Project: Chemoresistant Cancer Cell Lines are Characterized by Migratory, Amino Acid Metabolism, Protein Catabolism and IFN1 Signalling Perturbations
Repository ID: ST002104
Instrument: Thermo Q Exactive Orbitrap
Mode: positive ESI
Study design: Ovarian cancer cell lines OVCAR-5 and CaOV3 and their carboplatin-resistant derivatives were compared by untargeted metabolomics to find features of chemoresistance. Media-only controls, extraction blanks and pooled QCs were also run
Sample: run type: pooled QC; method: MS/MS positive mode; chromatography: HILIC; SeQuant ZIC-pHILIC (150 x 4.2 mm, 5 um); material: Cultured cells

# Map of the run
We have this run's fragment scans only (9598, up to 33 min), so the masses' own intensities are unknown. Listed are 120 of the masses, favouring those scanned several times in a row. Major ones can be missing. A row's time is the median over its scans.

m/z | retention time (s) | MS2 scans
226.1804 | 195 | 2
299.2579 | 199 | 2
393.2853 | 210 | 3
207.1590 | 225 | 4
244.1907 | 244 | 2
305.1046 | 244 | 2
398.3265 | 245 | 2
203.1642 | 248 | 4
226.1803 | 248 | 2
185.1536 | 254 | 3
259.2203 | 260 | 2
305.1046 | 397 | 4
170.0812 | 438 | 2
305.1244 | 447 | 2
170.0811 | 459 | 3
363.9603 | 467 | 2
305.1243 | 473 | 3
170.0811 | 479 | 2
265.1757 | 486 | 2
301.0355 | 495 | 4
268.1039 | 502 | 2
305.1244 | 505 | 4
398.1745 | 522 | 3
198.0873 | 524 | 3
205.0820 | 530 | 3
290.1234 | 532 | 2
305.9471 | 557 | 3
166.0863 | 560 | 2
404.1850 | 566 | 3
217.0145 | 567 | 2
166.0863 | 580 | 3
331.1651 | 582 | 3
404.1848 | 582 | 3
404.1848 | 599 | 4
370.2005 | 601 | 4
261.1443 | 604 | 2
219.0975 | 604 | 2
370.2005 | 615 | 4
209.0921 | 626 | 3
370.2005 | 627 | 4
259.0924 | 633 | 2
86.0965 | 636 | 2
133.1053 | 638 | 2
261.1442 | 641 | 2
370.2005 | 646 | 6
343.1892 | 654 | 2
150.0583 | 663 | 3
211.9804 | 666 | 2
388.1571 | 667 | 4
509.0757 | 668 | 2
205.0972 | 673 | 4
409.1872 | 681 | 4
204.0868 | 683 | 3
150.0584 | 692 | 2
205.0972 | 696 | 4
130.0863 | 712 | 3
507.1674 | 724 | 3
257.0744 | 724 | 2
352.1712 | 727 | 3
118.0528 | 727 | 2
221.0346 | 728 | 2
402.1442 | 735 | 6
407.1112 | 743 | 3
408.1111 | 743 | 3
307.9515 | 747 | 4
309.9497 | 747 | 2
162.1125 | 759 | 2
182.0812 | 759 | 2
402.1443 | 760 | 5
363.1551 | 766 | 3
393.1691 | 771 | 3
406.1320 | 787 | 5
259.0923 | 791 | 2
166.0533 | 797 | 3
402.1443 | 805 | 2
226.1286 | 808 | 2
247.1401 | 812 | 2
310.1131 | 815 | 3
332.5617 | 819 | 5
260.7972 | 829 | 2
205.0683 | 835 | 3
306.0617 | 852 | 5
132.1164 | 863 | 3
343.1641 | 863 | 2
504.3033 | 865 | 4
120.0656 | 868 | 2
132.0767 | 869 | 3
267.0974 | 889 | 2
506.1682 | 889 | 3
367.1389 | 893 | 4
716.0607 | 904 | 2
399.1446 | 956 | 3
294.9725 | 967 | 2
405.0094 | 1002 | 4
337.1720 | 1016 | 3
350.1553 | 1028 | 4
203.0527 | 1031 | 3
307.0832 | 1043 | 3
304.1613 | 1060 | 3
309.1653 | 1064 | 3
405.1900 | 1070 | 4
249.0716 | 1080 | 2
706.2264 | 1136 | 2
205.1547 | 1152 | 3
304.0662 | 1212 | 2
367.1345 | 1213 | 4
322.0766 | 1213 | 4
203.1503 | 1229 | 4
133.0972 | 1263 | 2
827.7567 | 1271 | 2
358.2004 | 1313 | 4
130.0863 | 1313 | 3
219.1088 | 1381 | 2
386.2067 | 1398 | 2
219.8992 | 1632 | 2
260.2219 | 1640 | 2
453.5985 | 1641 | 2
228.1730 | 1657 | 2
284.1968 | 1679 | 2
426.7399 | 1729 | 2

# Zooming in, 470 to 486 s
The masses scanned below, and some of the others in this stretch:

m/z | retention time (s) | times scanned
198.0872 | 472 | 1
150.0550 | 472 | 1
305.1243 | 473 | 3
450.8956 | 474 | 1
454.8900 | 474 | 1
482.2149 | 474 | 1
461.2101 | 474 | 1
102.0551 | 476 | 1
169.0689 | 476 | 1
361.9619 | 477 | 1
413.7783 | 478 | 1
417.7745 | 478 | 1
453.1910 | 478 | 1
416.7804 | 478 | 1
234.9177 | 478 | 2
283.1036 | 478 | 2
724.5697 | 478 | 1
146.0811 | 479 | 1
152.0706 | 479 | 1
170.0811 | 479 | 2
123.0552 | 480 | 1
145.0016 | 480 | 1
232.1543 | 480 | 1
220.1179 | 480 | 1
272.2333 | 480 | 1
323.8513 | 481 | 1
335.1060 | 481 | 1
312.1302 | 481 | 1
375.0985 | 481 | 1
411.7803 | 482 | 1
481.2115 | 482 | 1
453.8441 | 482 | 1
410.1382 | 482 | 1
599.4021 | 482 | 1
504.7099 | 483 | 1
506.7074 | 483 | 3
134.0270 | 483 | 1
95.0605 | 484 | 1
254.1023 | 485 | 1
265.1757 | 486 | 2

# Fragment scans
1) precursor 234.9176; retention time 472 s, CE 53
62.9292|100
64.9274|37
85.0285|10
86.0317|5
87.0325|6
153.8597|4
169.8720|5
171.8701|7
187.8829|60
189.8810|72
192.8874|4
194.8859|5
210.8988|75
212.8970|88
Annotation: Likely inorganic or metal-containing ion. Estimated probability 0.80. The spectrum may be mixed.

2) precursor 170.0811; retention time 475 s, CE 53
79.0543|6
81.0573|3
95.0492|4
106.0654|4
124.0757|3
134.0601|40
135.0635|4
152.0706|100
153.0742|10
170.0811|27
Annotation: Neutral formula C8H11NO3 ([M+H]+); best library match pyridoxine, SMILES Cc1ncc(CO)c(CO)c1O. Stereochemistry is not determined. Class: Pyridines and derivatives.
Peak assignments: 79.0543 C6H7+ (loss of C2H5NO3); 95.0492 C6H7O+ (loss of C2H5NO2); 106.0654 C7H8N+ (loss of CH2O2 + H2O); 124.0757 C7H10NO+ (loss of CH2O2); 134.0601 C8H8NO+ (loss of 2 H2O); 152.0706 C8H10NO2+ (loss of H2O); 170.0811 precursor

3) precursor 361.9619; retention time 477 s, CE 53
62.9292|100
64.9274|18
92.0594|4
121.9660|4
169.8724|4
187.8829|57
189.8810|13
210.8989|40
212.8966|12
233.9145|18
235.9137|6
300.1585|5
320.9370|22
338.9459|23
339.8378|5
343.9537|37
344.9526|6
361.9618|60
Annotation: Likely inorganic or metal-containing ion. Estimated probability 0.80.

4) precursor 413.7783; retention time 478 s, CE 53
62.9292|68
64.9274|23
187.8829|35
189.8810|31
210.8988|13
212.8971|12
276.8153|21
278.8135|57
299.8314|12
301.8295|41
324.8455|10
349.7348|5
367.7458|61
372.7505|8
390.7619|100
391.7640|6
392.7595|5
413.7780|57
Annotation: Likely inorganic or metal-containing ion. Estimated probability 0.80.

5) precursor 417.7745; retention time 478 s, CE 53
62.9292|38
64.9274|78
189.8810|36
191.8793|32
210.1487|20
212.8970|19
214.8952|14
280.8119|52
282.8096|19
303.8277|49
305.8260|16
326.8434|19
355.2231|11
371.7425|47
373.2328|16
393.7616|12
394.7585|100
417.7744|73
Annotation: Likely inorganic or metal-containing ion. Estimated probability 0.80.

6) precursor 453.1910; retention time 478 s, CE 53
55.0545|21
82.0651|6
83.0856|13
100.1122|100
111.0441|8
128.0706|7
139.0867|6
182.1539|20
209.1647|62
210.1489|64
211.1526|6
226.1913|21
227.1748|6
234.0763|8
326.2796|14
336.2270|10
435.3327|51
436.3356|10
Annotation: Fragments with one fitting formula: 139.0867 C7H11N2O+, 128.0706 C6H10NO2+, 111.0441 C6H7O2+, 100.1122 C6H14N+, 83.0856 C6H11+, 82.0651 C5H8N+, 55.0545 C4H7+. Ranked ion formulas (unconfirmed): C19H29N6O5S+ 0.11. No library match. The spectrum may be mixed.

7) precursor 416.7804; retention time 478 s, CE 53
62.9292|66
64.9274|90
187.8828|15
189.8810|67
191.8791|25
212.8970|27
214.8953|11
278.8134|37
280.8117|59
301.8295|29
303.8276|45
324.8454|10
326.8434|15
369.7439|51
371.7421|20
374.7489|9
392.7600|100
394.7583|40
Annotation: Likely inorganic or metal-containing ion. Estimated probability 0.80.

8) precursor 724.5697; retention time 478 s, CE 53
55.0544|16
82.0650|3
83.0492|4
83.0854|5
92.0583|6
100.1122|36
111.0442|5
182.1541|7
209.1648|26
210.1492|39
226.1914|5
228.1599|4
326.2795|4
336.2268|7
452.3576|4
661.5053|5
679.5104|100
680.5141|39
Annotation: Fragments with one fitting formula: 100.1122 C6H14N+, 83.0854 C6H11+, 55.0544 C4H7+. Formula: undetermined. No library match.

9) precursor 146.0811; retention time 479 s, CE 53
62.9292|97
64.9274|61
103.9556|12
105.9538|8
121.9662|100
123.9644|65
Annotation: Ion formula probably C6H12NO3+. The call may need more than this one scan. Some main peaks are unassigned, so the spectrum may be mixed. The spectrum may be mixed.

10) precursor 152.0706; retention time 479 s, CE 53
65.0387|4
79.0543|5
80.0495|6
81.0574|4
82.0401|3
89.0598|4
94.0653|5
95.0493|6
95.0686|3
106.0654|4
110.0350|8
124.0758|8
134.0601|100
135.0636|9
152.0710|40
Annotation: Appears at about the same time as scan 2, and together they fit one molecule, C8H11NO3, as [M+H]+ there and [M+H-H2O]+ here. That would make the ion C8H10NO2+.
Peak assignments: 79.0543 C6H7+ (loss of C2H3NO2); 80.0495 C5H6N+ (loss of C3H4O2); 94.0653 C6H8N+ (loss of C2H2O2); 95.0493 C6H7O+ (loss of C2H3NO); 106.0654 C7H8N+ (loss of CH2O2); 124.0758 C7H10NO+ (loss of CO); 134.0601 C8H8NO+ (loss of H2O); 152.0710 precursor

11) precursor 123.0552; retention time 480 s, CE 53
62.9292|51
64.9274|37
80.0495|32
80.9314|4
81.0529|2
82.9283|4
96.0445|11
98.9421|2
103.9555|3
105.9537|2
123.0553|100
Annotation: The ion is C6H7N2O+.

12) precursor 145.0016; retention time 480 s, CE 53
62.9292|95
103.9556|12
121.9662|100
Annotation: Likely inorganic or metal-containing ion. Estimated probability 0.80. The spectrum may be mixed.

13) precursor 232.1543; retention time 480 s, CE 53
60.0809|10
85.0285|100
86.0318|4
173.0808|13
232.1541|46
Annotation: CAR 4:0, C11H21NO4, [M+H]+ (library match).
Peak assignments: 60.0809 C3H10N+ (loss of C8H12O4); 85.0285 C4H5O2+ (loss of C7H17NO2); 173.0808 C8H13O4+ (loss of C3H9N); 232.1541 precursor

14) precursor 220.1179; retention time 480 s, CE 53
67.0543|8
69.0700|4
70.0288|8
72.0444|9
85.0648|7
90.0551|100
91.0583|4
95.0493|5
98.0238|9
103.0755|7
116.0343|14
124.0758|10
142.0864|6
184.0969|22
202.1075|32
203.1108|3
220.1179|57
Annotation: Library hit: pantothenic acid; C9H17NO5; [M+H]+; CC(C)(CO)C(O)C(=O)NCCC(=O)O. Compound class: Organic oxygen compounds > Organooxygen compounds.
Peak assignments: 67.0543 C5H7+ (loss of C4H11NO5); 69.0700 C5H9+ (loss of C4H9NO5); 70.0288 C3H4NO+ (loss of C6H14O4); 72.0444 C3H6NO+ (loss of C6H12O4); 85.0648 C5H9O+ (loss of C4H9NO4); 90.0551 C3H8NO2+ (loss of C6H10O3); 95.0493 C6H7O+; 98.0238 C4H4NO2+; 103.0755 C5H11O2+ (loss of C4H7NO3); 116.0343 C4H6NO3+ (loss of C5H12O2); 124.0758 C7H10NO+; 142.0864 C7H12NO2+ (loss of C2H6O3); 184.0969 C9H14NO3+ (loss of 2 H2O); 202.1075 C9H16NO4+ (loss of H2O); 220.1179 precursor

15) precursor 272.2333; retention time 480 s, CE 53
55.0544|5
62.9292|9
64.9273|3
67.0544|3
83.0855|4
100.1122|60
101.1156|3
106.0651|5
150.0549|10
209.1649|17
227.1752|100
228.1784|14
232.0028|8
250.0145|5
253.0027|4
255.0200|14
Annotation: Mass differences fit C2H7N to 227.1752. Fragments with one fitting formula: 100.1122 C6H14N+. Ranked ion formulas (unconfirmed): C14H30N3O2+ 0.23. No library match.

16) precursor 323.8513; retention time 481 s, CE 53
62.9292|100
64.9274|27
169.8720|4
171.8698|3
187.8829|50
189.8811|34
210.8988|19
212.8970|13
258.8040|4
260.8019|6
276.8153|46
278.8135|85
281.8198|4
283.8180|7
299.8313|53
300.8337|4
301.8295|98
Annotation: Likely inorganic or metal-containing ion. Estimated probability 0.80.

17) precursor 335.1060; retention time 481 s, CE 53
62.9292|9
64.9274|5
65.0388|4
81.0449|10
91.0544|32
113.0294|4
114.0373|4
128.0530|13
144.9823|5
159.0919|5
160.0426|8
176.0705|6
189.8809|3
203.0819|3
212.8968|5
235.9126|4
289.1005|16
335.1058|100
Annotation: [M+H]+ of C16H18N2O4S: Penicillin G, CC1(C)SC2C(NC(=O)Cc3ccccc3)C(=O)N2C1C(=O)O, or an isomer much like it. Estimated probability 0.93.
Peak assignments: 65.0388 C5H5+; 81.0449 C4H5N2+; 91.0544 C7H7+; 114.0373 C5H8NS+; 128.0530 C6H10NS+; 144.9823 C4H3NO3S+•; 159.0919 C10H11N2+ (loss of C6H8O4S); 160.0426 C6H10NO2S+ (loss of C10H9NO2); 176.0705 C10H10NO2+ (loss of C6H9NO2S); 203.0819 C11H11N2O2+ (loss of C5H8O2S); 289.1005 C15H17N2O2S+ (loss of CH2O2); 335.1058 precursor
Possible structures for C16H18N2O4S [M+H]+ (probability): Penicillin G, CC1(C)SC2C(NC(=O)Cc3ccccc3)C(=O)N2C1C(=O)O 0.48; benzylpenillic acid, CC1(C)SC2C(C(=O)O)N=C(Cc3ccccc3)N2C1C(=O)O 0.28; benzylpenicillenic acid, CC(C)(S)C(NC=C1N=C(Cc2ccccc2)OC1=O)C(=O)O 0.10; CC1(C)SC(C2N=C(Cc3ccccc3)OC2=O)NC1C(=O)O 0.05; other 0.09

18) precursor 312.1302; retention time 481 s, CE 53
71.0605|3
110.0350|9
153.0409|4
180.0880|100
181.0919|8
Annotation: C12H17N5O5, seen as [M+H]+. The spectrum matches N2,N2-Dimethylguanosine, CN(C)c1nc(=O)c2ncn(C3OC(CO)C(O)C3O)c2[nH]1 (MSI level 2).
Peak assignments: 71.0605 C3H7N2+; 110.0350 C4H4N3O+; 180.0880 C7H10N5O+ (loss of C5H8O4)

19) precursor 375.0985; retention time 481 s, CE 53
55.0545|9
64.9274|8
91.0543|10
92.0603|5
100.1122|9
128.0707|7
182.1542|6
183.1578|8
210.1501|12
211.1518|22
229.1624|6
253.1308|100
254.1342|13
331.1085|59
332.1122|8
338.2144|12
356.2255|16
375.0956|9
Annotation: Tentatively Benzylpenicilloic acid, CC1(C)SC(C(NC(=O)Cc2ccccc2)C(=O)O)NC1C(=O)O (C16H20N2O5S, [M+Na]+). Estimated probability 0.65. Class: Carboxylic acids and derivatives. Another ion of the same compound would help confirm this.
Peak assignments: 55.0545 C4H7+; 91.0543 C7H7+; 100.1122 C6H14N+; 128.0707 C6H10NO2+; 253.1308 C14H18N2NaO+ (loss of C2H2O4S); 331.1085 C15H20N2NaO3S+ (loss of CO2); 375.0956 precursor

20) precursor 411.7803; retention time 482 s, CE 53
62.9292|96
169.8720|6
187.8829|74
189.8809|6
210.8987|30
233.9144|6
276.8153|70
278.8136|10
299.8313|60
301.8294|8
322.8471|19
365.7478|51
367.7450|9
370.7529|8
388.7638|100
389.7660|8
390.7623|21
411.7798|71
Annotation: Likely inorganic or metal-containing ion. Estimated probability 0.80.

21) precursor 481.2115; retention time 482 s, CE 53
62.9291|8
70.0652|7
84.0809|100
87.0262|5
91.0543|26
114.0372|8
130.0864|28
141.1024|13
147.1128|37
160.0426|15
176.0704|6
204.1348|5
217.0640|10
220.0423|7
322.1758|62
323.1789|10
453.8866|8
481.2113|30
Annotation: [M+H]+ of C22H32N4O6S; a weak lead is penicilloyl polylysine, CC1(C)SC(C(NC(=O)Cc2ccccc2)C(=O)NCCCCC(N)C(=O)O)NC1C(=O)O or something close to it. Estimated probability 0.52. Class: Carboxylic acids and derivatives.
Peak assignments: 70.0652 C4H8N+; 84.0809 C5H10N+; 87.0262 C4H7S+; 91.0543 C7H7+; 114.0372 C5H8NS+; 130.0864 C6H12NO2+; 141.1024 C7H13N2O+; 147.1128 C6H15N2O2+; 160.0426 C6H10NO2S+; 176.0704 C10H10NO2+; 204.1348 C8H18N3O3+; 217.0640 C8H13N2O3S+; 220.0423 C11H10NO2S+; 322.1758 C16H24N3O4+ (loss of C6H9NO2S); 481.2113 precursor
Possible structures for C22H32N4O6S [M+H]+ (probability): penicilloyl polylysine, CC1(C)SC(C(NC(=O)Cc2ccccc2)C(=O)NCCCCC(N)C(=O)O)NC1C(=O)O 0.31; other 0.69

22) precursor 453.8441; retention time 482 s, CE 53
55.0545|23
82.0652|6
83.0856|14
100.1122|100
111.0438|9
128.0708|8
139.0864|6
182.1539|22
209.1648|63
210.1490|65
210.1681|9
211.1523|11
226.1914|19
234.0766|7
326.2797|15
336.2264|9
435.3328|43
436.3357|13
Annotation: Fragments with one fitting formula: 139.0864 C7H11N2O+, 128.0708 C6H10NO2+, 111.0438 C6H7O2+, 100.1122 C6H14N+, 83.0856 C6H11+, 82.0652 C5H8N+, 55.0545 C4H7+. Formula: undetermined. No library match. The spectrum may be mixed.

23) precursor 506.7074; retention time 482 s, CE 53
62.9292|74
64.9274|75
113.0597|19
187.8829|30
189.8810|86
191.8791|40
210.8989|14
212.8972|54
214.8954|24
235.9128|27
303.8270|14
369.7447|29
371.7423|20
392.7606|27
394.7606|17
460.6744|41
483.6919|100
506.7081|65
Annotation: Likely inorganic or metal-containing ion. Estimated probability 0.80.

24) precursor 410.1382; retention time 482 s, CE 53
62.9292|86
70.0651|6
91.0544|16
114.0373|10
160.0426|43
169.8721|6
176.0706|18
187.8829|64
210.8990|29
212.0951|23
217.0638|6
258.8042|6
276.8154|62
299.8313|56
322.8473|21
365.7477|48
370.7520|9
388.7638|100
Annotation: Fragments with one fitting formula: 91.0544 C7H7+, 70.0651 C4H8N+. Formula: undetermined. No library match.

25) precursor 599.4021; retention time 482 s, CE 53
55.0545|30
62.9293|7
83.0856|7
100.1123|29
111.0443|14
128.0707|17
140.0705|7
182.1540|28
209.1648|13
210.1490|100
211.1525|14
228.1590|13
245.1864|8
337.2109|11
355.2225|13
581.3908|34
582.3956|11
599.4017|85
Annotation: Mass differences fit H2O to 581.3908. Fragments with one fitting formula: 140.0705 C7H10NO2+, 128.0707 C6H10NO2+, 111.0443 C6H7O2+, 100.1123 C6H14N+, 83.0856 C6H11+, 55.0545 C4H7+. Ranked ion formulas (unconfirmed): C30H55N4O8+ 0.12. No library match.

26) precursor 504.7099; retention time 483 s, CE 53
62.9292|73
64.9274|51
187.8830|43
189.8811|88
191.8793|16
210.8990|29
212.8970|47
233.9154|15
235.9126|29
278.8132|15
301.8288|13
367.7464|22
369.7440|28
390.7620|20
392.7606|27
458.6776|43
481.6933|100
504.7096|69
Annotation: Likely inorganic or metal-containing ion. Estimated probability 0.80.

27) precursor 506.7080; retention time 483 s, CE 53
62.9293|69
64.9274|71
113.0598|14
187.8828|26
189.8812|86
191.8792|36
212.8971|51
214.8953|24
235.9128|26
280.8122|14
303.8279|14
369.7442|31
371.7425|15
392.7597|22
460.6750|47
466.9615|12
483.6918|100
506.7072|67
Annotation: Likely inorganic or metal-containing ion. Estimated probability 0.80.

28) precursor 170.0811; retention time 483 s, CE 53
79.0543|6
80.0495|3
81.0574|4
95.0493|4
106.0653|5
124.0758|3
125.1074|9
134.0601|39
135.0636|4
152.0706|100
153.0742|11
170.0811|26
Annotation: Neutral formula C8H11NO3 ([M+H]+); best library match pyridoxine, SMILES c1(CO)cnc(C)c(O)c1CO.
Peak assignments: 79.0543 C6H7+ (loss of C2H5NO3); 80.0495 C5H6N+ (loss of C3H6O3); 95.0493 C6H7O+ (loss of C2H5NO2); 106.0653 C7H8N+ (loss of CH2O2 + H2O); 124.0758 C7H10NO+ (loss of CH2O2); 134.0601 C8H8NO+ (loss of 2 H2O); 152.0706 C8H10NO2+ (loss of H2O); 170.0811 precursor

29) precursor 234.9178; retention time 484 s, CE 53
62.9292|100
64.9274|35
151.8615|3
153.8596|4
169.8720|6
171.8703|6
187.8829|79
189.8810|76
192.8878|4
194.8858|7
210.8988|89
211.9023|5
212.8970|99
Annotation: Likely inorganic or metal-containing ion. Estimated probability 0.80.

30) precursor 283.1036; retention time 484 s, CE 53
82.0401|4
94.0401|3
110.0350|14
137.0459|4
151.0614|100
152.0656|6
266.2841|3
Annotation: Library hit: 1-Methylinosine; C11H14N4O5; [M+H]+; Cn1cnc2c(ncn2C2OC(CO)C(O)C2O)c1=O. Class: Nucleosides, nucleotides, and analogues / Purine nucleosides.
Peak assignments: 82.0401 C3H4N3+; 94.0401 C4H4N3+ (loss of C7H11NO5); 110.0350 C4H4N3O+ (loss of C7H11NO4); 151.0614 C6H7N4O+ (loss of C5H8O4)

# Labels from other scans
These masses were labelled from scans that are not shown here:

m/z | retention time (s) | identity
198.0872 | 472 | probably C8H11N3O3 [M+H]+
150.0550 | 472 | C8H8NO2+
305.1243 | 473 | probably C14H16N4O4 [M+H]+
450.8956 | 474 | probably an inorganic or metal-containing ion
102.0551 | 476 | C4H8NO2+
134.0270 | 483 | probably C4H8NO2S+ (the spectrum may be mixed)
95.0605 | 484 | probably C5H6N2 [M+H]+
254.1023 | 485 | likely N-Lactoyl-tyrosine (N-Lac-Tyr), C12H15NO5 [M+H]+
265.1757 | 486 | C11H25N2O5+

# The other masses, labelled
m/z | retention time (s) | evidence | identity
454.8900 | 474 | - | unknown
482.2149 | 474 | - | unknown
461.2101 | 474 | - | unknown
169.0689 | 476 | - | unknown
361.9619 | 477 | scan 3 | probably an inorganic or metal-containing ion
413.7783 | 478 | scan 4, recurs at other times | probably an inorganic or metal-containing ion (perhaps background, or a peak's tail)
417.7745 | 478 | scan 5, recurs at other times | probably an inorganic or metal-containing ion (perhaps background, or a peak's tail)
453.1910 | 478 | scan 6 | unknown
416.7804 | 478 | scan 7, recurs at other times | probably an inorganic or metal-containing ion (perhaps background, or a peak's tail)
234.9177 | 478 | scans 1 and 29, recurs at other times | probably an inorganic or metal-containing ion (perhaps background, or a peak's tail)
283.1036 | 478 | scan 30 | putatively 1-Methylinosine, C11H14N4O5 [M+H]+
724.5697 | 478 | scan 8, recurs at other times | unknown (perhaps background, or a peak's tail)
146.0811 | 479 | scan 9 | tentatively C6H12NO3+ (the spectrum may be mixed)
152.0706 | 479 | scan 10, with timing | probably [M+H-H2O]+ of the molecule that gives 170.0811 (putatively pyridoxine)
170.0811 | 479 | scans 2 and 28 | putatively pyridoxine, C8H11NO3 [M+H]+
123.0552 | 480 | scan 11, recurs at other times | probably C6H7N2O+ (perhaps background, or a peak's tail)
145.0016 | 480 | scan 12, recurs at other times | probably an inorganic or metal-containing ion (perhaps background, or a peak's tail)
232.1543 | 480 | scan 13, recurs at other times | putatively CAR 4:0, C11H21NO4 [M+H]+ (perhaps background, or a peak's tail)
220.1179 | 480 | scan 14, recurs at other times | putatively pantothenic acid, C9H17NO5 [M+H]+ (perhaps background, or a peak's tail)
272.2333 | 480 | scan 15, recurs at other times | unknown (perhaps background, or a peak's tail)
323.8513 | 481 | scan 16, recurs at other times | probably an inorganic or metal-containing ion (perhaps background, or a peak's tail)
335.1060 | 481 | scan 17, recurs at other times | Penicillin G or an isomer, C16H18N2O4S [M+H]+ (perhaps background, or a peak's tail)
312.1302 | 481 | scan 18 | putatively N2,N2-Dimethylguanosine, C12H17N5O5 [M+H]+
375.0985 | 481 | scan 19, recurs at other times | tentatively Benzylpenicilloic acid, C16H20N2O5S [M+Na]+ (perhaps background, or a peak's tail)
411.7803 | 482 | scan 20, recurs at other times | probably an inorganic or metal-containing ion (perhaps background, or a peak's tail)
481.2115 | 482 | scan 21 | tentatively penicilloyl polylysine or an isomer, C22H32N4O6S [M+H]+
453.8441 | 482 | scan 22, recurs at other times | unknown (perhaps background, or a peak's tail)
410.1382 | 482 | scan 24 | unknown
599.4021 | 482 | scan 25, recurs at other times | unknown (perhaps background, or a peak's tail)
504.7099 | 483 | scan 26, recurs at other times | probably an inorganic or metal-containing ion (perhaps background, or a peak's tail)
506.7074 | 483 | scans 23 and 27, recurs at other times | probably an inorganic or metal-containing ion (perhaps background, or a peak's tail)

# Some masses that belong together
- At 479 s, 2 masses probably come from one molecule, putatively pyridoxine (C8H11NO3): 170.0811 [M+H]+ and 152.0706 [M+H-H2O]+.